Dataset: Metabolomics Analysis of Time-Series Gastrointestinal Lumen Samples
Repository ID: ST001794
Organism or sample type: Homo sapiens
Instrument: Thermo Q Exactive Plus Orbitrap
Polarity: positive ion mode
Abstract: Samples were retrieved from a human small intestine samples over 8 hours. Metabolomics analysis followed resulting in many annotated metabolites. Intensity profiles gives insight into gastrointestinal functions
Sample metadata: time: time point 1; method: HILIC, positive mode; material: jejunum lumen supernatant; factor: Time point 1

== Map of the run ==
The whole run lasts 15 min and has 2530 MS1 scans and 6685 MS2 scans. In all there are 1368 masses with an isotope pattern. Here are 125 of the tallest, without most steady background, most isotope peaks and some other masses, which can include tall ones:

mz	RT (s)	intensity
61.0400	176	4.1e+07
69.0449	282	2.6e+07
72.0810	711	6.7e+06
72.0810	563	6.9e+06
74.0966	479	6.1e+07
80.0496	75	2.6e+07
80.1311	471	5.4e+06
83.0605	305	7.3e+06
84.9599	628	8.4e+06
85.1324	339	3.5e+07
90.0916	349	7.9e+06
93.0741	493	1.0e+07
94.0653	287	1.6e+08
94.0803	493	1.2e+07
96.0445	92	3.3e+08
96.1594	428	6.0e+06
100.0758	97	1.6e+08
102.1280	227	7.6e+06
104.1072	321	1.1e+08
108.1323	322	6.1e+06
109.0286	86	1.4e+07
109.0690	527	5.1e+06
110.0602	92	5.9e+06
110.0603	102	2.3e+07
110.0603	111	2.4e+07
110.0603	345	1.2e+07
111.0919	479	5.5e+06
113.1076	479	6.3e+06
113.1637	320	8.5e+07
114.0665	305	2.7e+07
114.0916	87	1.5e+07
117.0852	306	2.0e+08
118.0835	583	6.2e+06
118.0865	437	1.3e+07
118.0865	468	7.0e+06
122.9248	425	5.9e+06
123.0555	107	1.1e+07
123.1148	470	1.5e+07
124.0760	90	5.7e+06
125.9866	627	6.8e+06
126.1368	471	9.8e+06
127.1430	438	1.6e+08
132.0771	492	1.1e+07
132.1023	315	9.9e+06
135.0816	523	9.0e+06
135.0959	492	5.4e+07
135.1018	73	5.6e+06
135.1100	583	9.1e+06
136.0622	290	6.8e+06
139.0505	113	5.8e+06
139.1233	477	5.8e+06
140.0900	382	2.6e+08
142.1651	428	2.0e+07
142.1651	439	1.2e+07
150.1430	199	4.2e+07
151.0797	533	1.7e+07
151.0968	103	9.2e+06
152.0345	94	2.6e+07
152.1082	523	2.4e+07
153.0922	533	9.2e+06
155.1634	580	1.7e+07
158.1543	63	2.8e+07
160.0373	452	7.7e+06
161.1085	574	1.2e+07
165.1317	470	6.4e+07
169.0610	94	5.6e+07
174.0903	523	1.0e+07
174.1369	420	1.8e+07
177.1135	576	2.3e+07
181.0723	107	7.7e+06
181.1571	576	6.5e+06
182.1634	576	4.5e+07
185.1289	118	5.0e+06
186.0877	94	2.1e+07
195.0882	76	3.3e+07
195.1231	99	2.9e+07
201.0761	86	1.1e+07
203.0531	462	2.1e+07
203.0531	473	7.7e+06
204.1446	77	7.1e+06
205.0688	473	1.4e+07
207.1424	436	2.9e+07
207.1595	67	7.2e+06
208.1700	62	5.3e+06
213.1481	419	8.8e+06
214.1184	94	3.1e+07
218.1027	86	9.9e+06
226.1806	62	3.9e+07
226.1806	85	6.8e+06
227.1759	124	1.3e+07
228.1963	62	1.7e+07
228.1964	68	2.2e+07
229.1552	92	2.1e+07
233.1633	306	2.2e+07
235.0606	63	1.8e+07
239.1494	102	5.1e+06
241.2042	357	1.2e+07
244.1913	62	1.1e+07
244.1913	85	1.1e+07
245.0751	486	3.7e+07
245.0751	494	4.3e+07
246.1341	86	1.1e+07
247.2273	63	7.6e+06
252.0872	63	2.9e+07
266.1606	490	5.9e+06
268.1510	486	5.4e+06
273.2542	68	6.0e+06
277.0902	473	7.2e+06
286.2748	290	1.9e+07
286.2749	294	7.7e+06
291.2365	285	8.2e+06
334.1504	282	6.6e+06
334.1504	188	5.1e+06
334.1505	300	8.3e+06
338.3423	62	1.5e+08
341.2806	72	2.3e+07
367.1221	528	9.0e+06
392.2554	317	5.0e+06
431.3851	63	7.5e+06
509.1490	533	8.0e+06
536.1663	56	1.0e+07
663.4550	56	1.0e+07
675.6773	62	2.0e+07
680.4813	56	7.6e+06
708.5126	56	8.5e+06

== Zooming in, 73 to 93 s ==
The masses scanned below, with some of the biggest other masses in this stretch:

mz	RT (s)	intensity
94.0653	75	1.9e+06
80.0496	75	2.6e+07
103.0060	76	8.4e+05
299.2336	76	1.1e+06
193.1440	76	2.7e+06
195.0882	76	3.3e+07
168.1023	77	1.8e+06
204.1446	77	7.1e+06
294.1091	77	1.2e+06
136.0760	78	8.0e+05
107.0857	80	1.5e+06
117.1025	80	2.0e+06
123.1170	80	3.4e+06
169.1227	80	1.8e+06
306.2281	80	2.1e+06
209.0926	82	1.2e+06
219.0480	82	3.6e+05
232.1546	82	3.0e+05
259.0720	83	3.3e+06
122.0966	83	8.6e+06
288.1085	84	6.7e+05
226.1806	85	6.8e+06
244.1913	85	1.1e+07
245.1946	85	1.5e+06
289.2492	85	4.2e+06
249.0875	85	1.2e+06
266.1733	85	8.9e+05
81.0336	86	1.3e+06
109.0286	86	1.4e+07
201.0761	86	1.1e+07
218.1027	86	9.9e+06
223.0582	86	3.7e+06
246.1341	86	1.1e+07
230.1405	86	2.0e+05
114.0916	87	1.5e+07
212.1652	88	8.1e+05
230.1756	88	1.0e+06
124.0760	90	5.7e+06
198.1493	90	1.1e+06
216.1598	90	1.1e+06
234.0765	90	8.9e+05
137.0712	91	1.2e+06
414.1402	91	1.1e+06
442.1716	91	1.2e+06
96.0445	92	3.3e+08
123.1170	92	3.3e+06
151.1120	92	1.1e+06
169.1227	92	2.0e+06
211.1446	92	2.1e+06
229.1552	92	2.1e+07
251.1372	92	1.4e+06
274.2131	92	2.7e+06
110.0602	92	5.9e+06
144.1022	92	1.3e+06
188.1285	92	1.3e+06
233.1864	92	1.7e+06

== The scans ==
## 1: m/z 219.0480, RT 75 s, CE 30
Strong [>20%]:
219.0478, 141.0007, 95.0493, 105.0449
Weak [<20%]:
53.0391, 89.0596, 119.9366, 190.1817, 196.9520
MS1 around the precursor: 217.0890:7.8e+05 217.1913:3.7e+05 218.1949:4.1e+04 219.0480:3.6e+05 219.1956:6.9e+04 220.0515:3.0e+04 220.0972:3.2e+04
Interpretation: Ion C12H11O2S+, likely [M+H]+ of C12H10O2S; structure open.
Structure candidates for C12H10O2S [M+H]+, most likely first:
- Diphenylsulfone, O=S(=O)(c1ccccc1)c1ccccc1: 0.45
- something else: 0.55
Assigned peaks:
- m/z 53.0391 C4H5+
- m/z 95.0493 C6H7O+
- m/z 141.0007 C6H5O2S+
- m/z 219.0478 precursor

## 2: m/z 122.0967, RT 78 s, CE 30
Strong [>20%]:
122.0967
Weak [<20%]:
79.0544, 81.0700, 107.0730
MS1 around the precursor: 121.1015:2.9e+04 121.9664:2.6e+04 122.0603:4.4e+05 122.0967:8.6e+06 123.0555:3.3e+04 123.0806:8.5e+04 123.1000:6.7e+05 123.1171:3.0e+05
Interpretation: The ion is C8H12N+.
Assigned peaks:
- m/z 79.0544 C6H7+
- m/z 81.0700 C6H9+
- m/z 107.0730 C7H9N+•
- m/z 122.0967 precursor

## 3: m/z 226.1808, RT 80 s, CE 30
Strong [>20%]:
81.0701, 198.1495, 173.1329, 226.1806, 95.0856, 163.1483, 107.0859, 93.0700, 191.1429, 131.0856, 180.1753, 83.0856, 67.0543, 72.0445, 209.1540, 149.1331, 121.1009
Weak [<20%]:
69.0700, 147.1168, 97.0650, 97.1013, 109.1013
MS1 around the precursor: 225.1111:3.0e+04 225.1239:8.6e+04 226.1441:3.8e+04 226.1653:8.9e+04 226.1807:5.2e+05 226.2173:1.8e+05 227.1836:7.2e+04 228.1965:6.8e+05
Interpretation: The ion is C13H24NO2+.
Assigned peaks:
- m/z 67.0543 C5H7+
- m/z 69.0700 C5H9+
- m/z 72.0445 C3H6NO+
- m/z 81.0701 C6H9+
- m/z 83.0856 C6H11+
- m/z 93.0700 C7H9+
- m/z 95.0856 C7H11+
- m/z 97.0650 C6H9O+
- m/z 97.1013 C7H13+
- m/z 107.0859 C8H11+
- m/z 109.1013 C8H13+
- m/z 121.1009 C9H13+
- m/z 131.0856 C10H11+
- m/z 147.1168 C11H15+
- m/z 149.1331 C11H17+
- m/z 163.1483 C12H19+
- m/z 173.1329 C13H17+
- m/z 180.1753 C12H22N+
- m/z 191.1429 C13H19O+
- m/z 198.1495 C11H20NO2+
- m/z 209.1540 C13H21O2+
- m/z 226.1806 precursor

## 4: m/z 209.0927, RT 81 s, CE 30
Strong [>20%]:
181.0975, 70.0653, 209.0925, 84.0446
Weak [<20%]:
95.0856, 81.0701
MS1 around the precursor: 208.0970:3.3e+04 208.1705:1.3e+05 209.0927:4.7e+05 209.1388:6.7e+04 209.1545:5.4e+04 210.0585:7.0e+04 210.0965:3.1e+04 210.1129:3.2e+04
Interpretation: The ion is C10H13N2O3+.
Assigned peaks:
- m/z 70.0653 C4H8N+
- m/z 84.0446 C4H6NO+
- m/z 181.0975 C9H13N2O2+
- m/z 209.0925 precursor

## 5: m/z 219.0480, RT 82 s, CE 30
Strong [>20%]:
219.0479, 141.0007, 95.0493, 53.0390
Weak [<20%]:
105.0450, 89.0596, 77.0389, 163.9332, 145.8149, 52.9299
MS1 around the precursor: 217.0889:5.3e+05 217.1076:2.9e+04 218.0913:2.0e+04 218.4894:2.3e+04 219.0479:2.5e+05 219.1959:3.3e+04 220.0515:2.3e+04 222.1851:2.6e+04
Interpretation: Ion C12H11O2S+, likely [M+H]+ of C12H10O2S; structure open. Class: Benzene and substituted derivatives.
Structure candidates for C12H10O2S [M+H]+, most likely first:
- Diphenylsulfone, O=S(=O)(c1ccccc1)c1ccccc1: 0.45
- something else: 0.55
Assigned peaks:
- m/z 53.0390 C4H5+
- m/z 95.0493 C6H7O+
- m/z 141.0007 C6H5O2S+
- m/z 219.0479 precursor

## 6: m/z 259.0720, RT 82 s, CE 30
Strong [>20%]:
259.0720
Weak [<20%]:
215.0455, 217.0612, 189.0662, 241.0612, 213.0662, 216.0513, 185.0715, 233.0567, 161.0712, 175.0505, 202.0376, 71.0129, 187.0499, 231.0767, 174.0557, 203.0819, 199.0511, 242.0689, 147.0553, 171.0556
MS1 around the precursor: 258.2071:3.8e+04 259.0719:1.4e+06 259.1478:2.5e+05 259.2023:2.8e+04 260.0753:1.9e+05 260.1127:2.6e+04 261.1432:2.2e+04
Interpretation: Ion C13H11N2O4+, likely [M+H]+ of C13H10N2O4; structure open.
Assigned peaks:
- m/z 71.0129 C3H3O2+
- m/z 147.0553 C8H7N2O+
- m/z 161.0712 C9H9N2O+
- m/z 171.0556 C10H7N2O+
- m/z 174.0557 C10H8NO2+
- m/z 175.0505 C9H7N2O2+
- m/z 185.0715 C11H9N2O+
- m/z 187.0499 C10H7N2O2+
- m/z 189.0662 C10H9N2O2+
- m/z 199.0511 C11H7N2O2+
- m/z 202.0376 C10H6N2O3+•
- m/z 203.0819 C11H11N2O2+
- m/z 213.0662 C12H9N2O2+
- m/z 215.0455 C11H7N2O3+
- m/z 217.0612 C11H9N2O3+
- m/z 231.0767 C12H11N2O3+
- m/z 233.0567 C11H9N2O4+
- m/z 241.0612 C13H9N2O3+
- m/z 259.0720 precursor

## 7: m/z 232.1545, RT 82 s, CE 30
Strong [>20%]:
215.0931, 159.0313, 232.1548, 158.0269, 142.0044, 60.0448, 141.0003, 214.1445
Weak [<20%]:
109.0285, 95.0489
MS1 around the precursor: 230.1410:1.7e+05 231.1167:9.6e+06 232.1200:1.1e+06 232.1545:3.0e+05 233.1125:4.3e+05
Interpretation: Losses from the precursor: H2O to 214.1445. Fragments with one fitting formula: 60.0448 C2H6NO+. The spectrum may be mixed.

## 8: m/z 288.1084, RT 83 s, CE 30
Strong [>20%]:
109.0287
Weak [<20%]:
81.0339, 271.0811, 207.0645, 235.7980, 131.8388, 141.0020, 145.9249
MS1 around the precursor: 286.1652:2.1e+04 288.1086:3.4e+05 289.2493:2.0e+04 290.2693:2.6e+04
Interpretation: The ion is C12H18NO7+.
Assigned peaks:
- m/z 81.0339 C5H5O+
- m/z 109.0287 C6H5O2+

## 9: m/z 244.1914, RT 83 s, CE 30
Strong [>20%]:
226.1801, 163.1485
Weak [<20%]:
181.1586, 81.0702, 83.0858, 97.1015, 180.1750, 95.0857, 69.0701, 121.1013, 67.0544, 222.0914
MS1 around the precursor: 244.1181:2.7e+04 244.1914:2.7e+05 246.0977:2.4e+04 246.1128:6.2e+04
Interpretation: Ion C13H26NO3+, likely [M+H]+ of C13H25NO3; structure open. Class: Fatty Acyls.
Structure candidates for C13H25NO3 [M+H]+, most likely first:
- 12-formamidododecanoic acid, O=CNCCCCCCCCCCCC(=O)O: 0.16
- N-Undecanoylglycine, CCCCCCCCCCC(=O)NCC(=O)O: 0.09
- 13-amino-13-oxotridecanoic acid, NC(=O)CCCCCCCCCCCC(=O)O (in silico): 0.03
- something else: 0.72
Assigned peaks:
- m/z 67.0544 C5H7+
- m/z 69.0701 C5H9+
- m/z 81.0702 C6H9+
- m/z 83.0858 C6H11+
- m/z 95.0857 C7H11+
- m/z 97.1015 C7H13+
- m/z 121.1013 C9H13+
- m/z 163.1485 C12H19+
- m/z 180.1750 C12H22N+
- m/z 181.1586 C12H21O+
- m/z 226.1801 C13H24NO2+

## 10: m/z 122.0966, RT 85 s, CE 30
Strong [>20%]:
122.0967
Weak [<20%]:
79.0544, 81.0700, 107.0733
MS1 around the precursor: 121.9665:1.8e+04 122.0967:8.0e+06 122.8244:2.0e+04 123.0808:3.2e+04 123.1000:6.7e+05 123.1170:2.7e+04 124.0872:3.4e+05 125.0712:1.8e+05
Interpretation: The ion is C8H12N+.
Assigned peaks:
- m/z 79.0544 C6H7+
- m/z 81.0700 C6H9+
- m/z 107.0733 C7H9N+•
- m/z 122.0967 precursor

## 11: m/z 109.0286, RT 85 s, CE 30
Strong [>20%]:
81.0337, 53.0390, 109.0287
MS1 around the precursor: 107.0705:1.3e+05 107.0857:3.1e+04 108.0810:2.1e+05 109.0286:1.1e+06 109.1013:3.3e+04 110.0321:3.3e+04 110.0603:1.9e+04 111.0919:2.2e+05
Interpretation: The ion is C6H5O2+.
Assigned peaks:
- m/z 53.0390 C4H5+
- m/z 81.0337 C5H5O+
- m/z 109.0287 precursor

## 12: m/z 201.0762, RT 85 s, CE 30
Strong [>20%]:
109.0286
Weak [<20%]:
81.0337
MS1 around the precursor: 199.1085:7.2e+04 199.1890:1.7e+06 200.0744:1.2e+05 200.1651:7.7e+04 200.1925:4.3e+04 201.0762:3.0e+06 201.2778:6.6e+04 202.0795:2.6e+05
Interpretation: The ion is C9H13O5+.
Structure candidates for C9H12O5 [M+H]+, most likely first:
- dimethyl (1R,2R)-4-oxocyclopentane-1,2-dicarboxylate, COC(=O)C1CC(=O)CC1C(=O)OC: 0.07
- [(2S,6R)-2-methoxy-5-oxo-2H-pyran-6-yl]methyl acetate, COC1C=CC(=O)C(COC(C)=O)O1: 0.06
- something else: 0.87
Assigned peaks:
- m/z 81.0337 C5H5O+
- m/z 109.0286 C6H5O2+

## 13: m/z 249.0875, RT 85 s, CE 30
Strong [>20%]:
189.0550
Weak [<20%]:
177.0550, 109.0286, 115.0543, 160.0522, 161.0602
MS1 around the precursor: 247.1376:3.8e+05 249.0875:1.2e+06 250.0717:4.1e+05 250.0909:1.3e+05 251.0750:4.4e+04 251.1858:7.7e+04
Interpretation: The ion is C12H13N2O4+.
Assigned peaks:
- m/z 177.0550 C10H9O3+
- m/z 189.0550 C11H9O3+

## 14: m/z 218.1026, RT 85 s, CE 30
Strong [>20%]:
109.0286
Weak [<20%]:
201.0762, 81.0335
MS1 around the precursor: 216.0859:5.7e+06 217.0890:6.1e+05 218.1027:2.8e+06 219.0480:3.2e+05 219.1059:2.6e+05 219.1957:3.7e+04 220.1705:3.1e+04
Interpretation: Appears at about the same time as scan 12, and the two masses fit one molecule, C9H12O5, as [M+H]+ there and [M+NH4]+ here. That would make the ion C9H16NO5+.
Assigned peaks:
- m/z 109.0286 C6H5O2+

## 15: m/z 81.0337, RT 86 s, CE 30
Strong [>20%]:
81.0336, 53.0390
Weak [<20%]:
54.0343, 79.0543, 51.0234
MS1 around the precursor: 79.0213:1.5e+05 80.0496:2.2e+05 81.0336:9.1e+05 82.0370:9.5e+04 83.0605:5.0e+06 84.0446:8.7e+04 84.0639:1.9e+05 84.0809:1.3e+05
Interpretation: Elutes with scan 11, whose fragments include this mass, so it may be a piece broken off in the ion source. Without that clue: The ion is C5H5O+.
Assigned peaks:
- m/z 53.0390 C4H5+
- m/z 81.0336 precursor

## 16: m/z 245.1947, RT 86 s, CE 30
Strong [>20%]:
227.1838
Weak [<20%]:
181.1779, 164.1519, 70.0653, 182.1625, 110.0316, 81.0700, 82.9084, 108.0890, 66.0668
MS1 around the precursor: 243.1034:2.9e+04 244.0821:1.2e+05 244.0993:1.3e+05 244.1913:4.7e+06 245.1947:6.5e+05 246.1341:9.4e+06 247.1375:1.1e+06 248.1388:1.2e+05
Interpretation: The ion is C13H26NO3+. The selected precursor is its M+1 isotope peak.

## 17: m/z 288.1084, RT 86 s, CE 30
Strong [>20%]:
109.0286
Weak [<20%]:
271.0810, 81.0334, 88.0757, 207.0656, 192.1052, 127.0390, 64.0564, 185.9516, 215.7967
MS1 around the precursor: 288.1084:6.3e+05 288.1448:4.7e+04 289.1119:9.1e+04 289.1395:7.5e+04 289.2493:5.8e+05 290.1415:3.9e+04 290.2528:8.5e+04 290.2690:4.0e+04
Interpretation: Ion C12H18NO7+, likely [M+NH4]+ of C12H14O7; structure open.
Structure candidates for C12H14O7 [M+NH4]+, most likely first:
- CC(O)(CC(=O)O)CC(=O)OCc1ccc(C=O)o1 (in silico): 0.09
- CC(=O)OCc1ccc(C(OC(C)=O)OC(C)=O)o1 (in silico): 0.04
- CC(=O)OC1C=C(C=O)C(OC(C)=O)C1OC(C)=O: 0.03
- something else: 0.84
Assigned peaks:
- m/z 81.0334 C5H5O+
- m/z 109.0286 C6H5O2+
- m/z 271.0810 C12H15O7+

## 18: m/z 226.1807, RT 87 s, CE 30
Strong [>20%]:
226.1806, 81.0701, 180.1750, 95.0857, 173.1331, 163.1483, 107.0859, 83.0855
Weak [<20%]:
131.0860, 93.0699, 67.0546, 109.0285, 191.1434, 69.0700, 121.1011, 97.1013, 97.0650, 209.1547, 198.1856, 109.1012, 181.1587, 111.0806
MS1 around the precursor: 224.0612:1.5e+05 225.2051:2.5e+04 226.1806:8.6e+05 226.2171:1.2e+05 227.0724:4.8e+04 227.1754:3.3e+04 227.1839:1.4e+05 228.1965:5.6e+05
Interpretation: Appears at about the same time as scan 9, and the two masses fit one molecule, C13H25NO3, as [M+H]+ there and [M+H-H2O]+ here. So this ion is probably C13H24NO2+.
Assigned peaks:
- m/z 81.0701 C6H9+
- m/z 83.0855 C6H11+
- m/z 93.0699 C7H9+
- m/z 95.0857 C7H11+
- m/z 97.0650 C6H9O+
- m/z 97.1013 C7H13+
- m/z 107.0859 C8H11+
- m/z 109.1012 C8H13+
- m/z 111.0806 C7H11O+
- m/z 121.1011 C9H13+
- m/z 131.0860 C10H11+
- m/z 163.1483 C12H19+
- m/z 173.1331 C13H17+
- m/z 180.1750 C12H22N+
- m/z 181.1587 C12H21O+
- m/z 191.1434 C13H19O+
- m/z 209.1547 C13H21O2+
- m/z 226.1806 precursor

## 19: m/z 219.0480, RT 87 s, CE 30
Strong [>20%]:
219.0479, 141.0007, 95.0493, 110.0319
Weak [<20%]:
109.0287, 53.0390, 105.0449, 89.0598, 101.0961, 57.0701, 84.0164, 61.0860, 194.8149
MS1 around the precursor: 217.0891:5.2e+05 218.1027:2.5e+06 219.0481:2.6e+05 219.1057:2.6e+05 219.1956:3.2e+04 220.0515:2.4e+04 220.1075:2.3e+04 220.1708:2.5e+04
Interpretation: Ion C12H11O2S+, likely [M+H]+ of C12H10O2S; structure open.
Structure candidates for C12H10O2S [M+H]+, most likely first:
- Diphenylsulfone, O=S(=O)(c1ccccc1)c1ccccc1: 0.43
- something else: 0.57
Assigned peaks:
- m/z 53.0390 C4H5+
- m/z 95.0493 C6H7O+
- m/z 109.0287 C6H5O2+
- m/z 141.0007 C6H5O2S+
- m/z 219.0479 precursor

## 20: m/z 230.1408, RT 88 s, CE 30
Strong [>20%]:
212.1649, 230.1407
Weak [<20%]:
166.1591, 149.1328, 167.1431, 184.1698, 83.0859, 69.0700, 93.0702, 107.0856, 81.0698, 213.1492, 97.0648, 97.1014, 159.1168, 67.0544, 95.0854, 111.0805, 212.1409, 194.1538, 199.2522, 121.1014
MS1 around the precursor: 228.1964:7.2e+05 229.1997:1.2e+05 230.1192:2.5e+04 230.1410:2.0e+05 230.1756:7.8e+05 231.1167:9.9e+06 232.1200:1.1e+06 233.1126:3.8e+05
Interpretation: Ion formula probably C12H16N5+. A better scan would help confirm this. Some main peaks are unassigned, so the spectrum may be mixed. The spectrum may be mixed.

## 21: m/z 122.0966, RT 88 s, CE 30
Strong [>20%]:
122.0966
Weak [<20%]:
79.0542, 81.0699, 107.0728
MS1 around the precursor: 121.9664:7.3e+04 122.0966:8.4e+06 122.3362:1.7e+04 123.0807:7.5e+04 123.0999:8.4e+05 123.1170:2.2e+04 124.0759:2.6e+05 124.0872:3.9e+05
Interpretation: The ion is C8H12N+. Class: Pyridines and derivatives.
Assigned peaks:
- m/z 79.0542 C6H7+
- m/z 81.0699 C6H9+
- m/z 107.0728 C7H9N+•
- m/z 122.0966 precursor

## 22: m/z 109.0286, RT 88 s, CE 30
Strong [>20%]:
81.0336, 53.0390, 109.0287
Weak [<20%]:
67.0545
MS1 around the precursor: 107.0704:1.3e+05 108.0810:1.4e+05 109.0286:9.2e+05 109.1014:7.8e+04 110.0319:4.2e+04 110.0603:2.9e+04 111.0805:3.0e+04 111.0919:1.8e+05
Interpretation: Appears at about the same time as scan 12, which has this ion among its fragments, so it may be a piece broken off in the ion source. Going by this scan only: The ion is C6H5O2+.
Structure candidates, most likely first:
- 5-Hydroxymethyl-2-furancarboxaldehyde, O=Cc1ccc(CO)o1 as [M+H-H2O]+: 0.06
- Pyrogallol, Oc1cccc(O)c1O as [M+H-H2O]+: 0.05
- 1,4-benzoquinone, O=C1C=CC(=O)C=C1 as [M+H]+: 0.05
- Hydroxyquinol, Oc1ccc(O)c(O)c1 as [M+H-H2O]+: 0.03
- something else: 0.81
Assigned peaks:
- m/z 53.0390 C4H5+
- m/z 81.0336 C5H5O+
- m/z 109.0287 precursor

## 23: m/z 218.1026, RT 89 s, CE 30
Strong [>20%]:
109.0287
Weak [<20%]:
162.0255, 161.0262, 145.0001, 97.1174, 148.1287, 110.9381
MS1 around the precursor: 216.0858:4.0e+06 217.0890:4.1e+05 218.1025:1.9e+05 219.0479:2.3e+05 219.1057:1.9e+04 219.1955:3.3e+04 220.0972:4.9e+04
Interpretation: Comes out with scan 12, and together they fit one molecule, C9H12O5, as [M+H]+ there and [M+NH4]+ here. So this ion is probably C9H16NO5+.
Assigned peaks:
- m/z 109.0287 C6H5O2+

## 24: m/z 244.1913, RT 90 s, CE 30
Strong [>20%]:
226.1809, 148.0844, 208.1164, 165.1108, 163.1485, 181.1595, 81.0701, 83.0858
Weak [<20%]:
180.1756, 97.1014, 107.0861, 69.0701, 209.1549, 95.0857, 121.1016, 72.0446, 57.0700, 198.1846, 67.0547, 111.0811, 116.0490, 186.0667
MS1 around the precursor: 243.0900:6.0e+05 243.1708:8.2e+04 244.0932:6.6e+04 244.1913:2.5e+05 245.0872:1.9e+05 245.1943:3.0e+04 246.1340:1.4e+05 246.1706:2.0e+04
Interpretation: Ion C13H26NO3+, likely [M+H]+ of C13H25NO3; structure open. Class: Fatty Acyls.
Structure candidates for C13H25NO3 [M+H]+, most likely first:
- 13-amino-13-oxotridecanoic acid, NC(=O)CCCCCCCCCCCC(=O)O (in silico): 0.06
- N-Undecanoylglycine, CCCCCCCCCCC(=O)NCC(=O)O: 0.06
- something else: 0.88
Assigned peaks:
- m/z 57.0700 C4H9+
- m/z 67.0547 C5H7+
- m/z 69.0701 C5H9+
- m/z 72.0446 C3H6NO+
- m/z 81.0701 C6H9+
- m/z 83.0858 C6H11+
- m/z 95.0857 C7H11+
- m/z 97.1014 C7H13+
- m/z 107.0861 C8H11+
- m/z 111.0811 C7H11O+
- m/z 121.1016 C9H13+
- m/z 163.1485 C12H19+
- m/z 180.1756 C12H22N+
- m/z 181.1595 C12H21O+
- m/z 209.1549 C13H21O2+
- m/z 226.1809 C13H24NO2+

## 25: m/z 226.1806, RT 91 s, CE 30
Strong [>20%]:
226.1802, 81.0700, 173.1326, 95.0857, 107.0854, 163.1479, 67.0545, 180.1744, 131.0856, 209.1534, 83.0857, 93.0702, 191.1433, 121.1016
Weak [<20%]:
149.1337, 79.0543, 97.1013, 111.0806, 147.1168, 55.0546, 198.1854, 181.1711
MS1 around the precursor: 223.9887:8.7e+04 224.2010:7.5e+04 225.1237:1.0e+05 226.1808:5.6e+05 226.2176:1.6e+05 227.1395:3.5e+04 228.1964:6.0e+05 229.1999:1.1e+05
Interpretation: Comes out with scan 9, and together they fit one molecule, C13H25NO3, as [M+H]+ there and [M+H-H2O]+ here. That would make the ion C13H24NO2+.
Assigned peaks:
- m/z 55.0546 C4H7+
- m/z 67.0545 C5H7+
- m/z 79.0543 C6H7+
- m/z 81.0700 C6H9+
- m/z 83.0857 C6H11+
- m/z 93.0702 C7H9+
- m/z 95.0857 C7H11+
- m/z 97.1013 C7H13+
- m/z 107.0854 C8H11+
- m/z 111.0806 C7H11O+
- m/z 121.1016 C9H13+
- m/z 131.0856 C10H11+
- m/z 147.1168 C11H15+
- m/z 149.1337 C11H17+
- m/z 163.1479 C12H19+
- m/z 173.1326 C13H17+
- m/z 180.1744 C12H22N+
- m/z 191.1433 C13H19O+
- m/z 198.1854 C12H24NO+
- m/z 209.1534 C13H21O2+
- m/z 226.1802 precursor

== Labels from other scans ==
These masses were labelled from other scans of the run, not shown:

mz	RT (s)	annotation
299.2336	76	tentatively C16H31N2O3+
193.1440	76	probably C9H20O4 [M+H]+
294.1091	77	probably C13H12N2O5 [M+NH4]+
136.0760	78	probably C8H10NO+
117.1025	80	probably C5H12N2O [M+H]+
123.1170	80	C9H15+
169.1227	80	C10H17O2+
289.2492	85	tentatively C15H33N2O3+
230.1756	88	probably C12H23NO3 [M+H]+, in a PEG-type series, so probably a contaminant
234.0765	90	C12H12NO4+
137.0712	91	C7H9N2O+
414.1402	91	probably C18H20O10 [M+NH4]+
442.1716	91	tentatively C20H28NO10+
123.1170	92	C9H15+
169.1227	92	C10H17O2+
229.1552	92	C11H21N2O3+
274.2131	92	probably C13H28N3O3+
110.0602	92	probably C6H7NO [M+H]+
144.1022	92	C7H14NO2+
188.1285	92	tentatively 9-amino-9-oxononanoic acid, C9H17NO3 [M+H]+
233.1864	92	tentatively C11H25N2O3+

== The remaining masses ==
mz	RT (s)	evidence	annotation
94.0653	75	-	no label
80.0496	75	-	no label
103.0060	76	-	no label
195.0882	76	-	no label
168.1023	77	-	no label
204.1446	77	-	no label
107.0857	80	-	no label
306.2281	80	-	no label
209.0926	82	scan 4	C10H13N2O3+
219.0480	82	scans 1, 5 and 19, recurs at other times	probably C12H10O2S [M+H]+ (perhaps background, or a peak's tail)
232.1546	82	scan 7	no label
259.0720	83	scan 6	probably C13H10N2O4 [M+H]+
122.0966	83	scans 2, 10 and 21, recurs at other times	C8H12N+ (perhaps background, or a peak's tail)
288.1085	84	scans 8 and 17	probably C12H14O7 [M+NH4]+
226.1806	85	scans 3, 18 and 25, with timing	probably [M+H-H2O]+ of the molecule that gives 244.1913 (C13H25NO3)
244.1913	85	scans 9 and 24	probably C13H25NO3 [M+H]+
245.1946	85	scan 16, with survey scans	probably an isotope peak of 244.1913
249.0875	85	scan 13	C12H13N2O4+
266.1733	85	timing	probably [M+Na]+ of the molecule that gives 244.1913 (C13H25NO3)
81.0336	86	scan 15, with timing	C5H5O+, probably an in-source fragment of the molecule that gives 109.0286 (C6H5O2+)
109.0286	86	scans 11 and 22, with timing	C6H5O2+, probably an in-source fragment of the molecule that gives 201.0761 (C9H12O5)
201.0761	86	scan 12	C9H13O5+, which with 223.0582, 218.1027 and 109.0286 fits [M+H]+ of C9H12O5
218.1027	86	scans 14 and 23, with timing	probably [M+NH4]+ of the molecule that gives 201.0761 (C9H12O5)
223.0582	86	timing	probably [M+Na]+ of the molecule that gives 201.0761 (C9H12O5)
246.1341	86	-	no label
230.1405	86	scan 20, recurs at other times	tentatively C12H16N5+ (the spectrum may be mixed) (perhaps background, or a peak's tail)
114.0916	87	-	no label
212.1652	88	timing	probably [M+H-H2O]+ of the molecule that gives 230.1756 (C12H23NO3), in a PEG-type series, so probably a contaminant
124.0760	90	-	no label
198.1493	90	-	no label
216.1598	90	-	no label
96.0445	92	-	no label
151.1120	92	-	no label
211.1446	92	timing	probably [M+H-H2O]+ of the molecule that gives 229.1552 (C11H20N2O3)
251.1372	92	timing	probably [M+Na]+ of the molecule that gives 229.1552 (C11H20N2O3)

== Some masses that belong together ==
- At 85 s, 3 masses probably come from one molecule, C13H25NO3: 244.1913 [M+H]+, 266.1733 [M+Na]+ and 226.1806 [M+H-H2O]+.
- At 86 s, 4 masses probably come from one molecule, C9H12O5: 201.0761 [M+H]+, 223.0582 [M+Na]+, 218.1027 [M+NH4]+ and 109.0286 fragment.
- At 88 s, 2 masses probably come from one molecule, C12H23NO3, in a PEG-type series, so probably a contaminant: 230.1756 [M+H]+ and 212.1652 [M+H-H2O]+.
- At 92 s, 3 masses probably come from one molecule, C11H20N2O3: 229.1552 [M+H]+, 251.1372 [M+Na]+ and 211.1446 [M+H-H2O]+.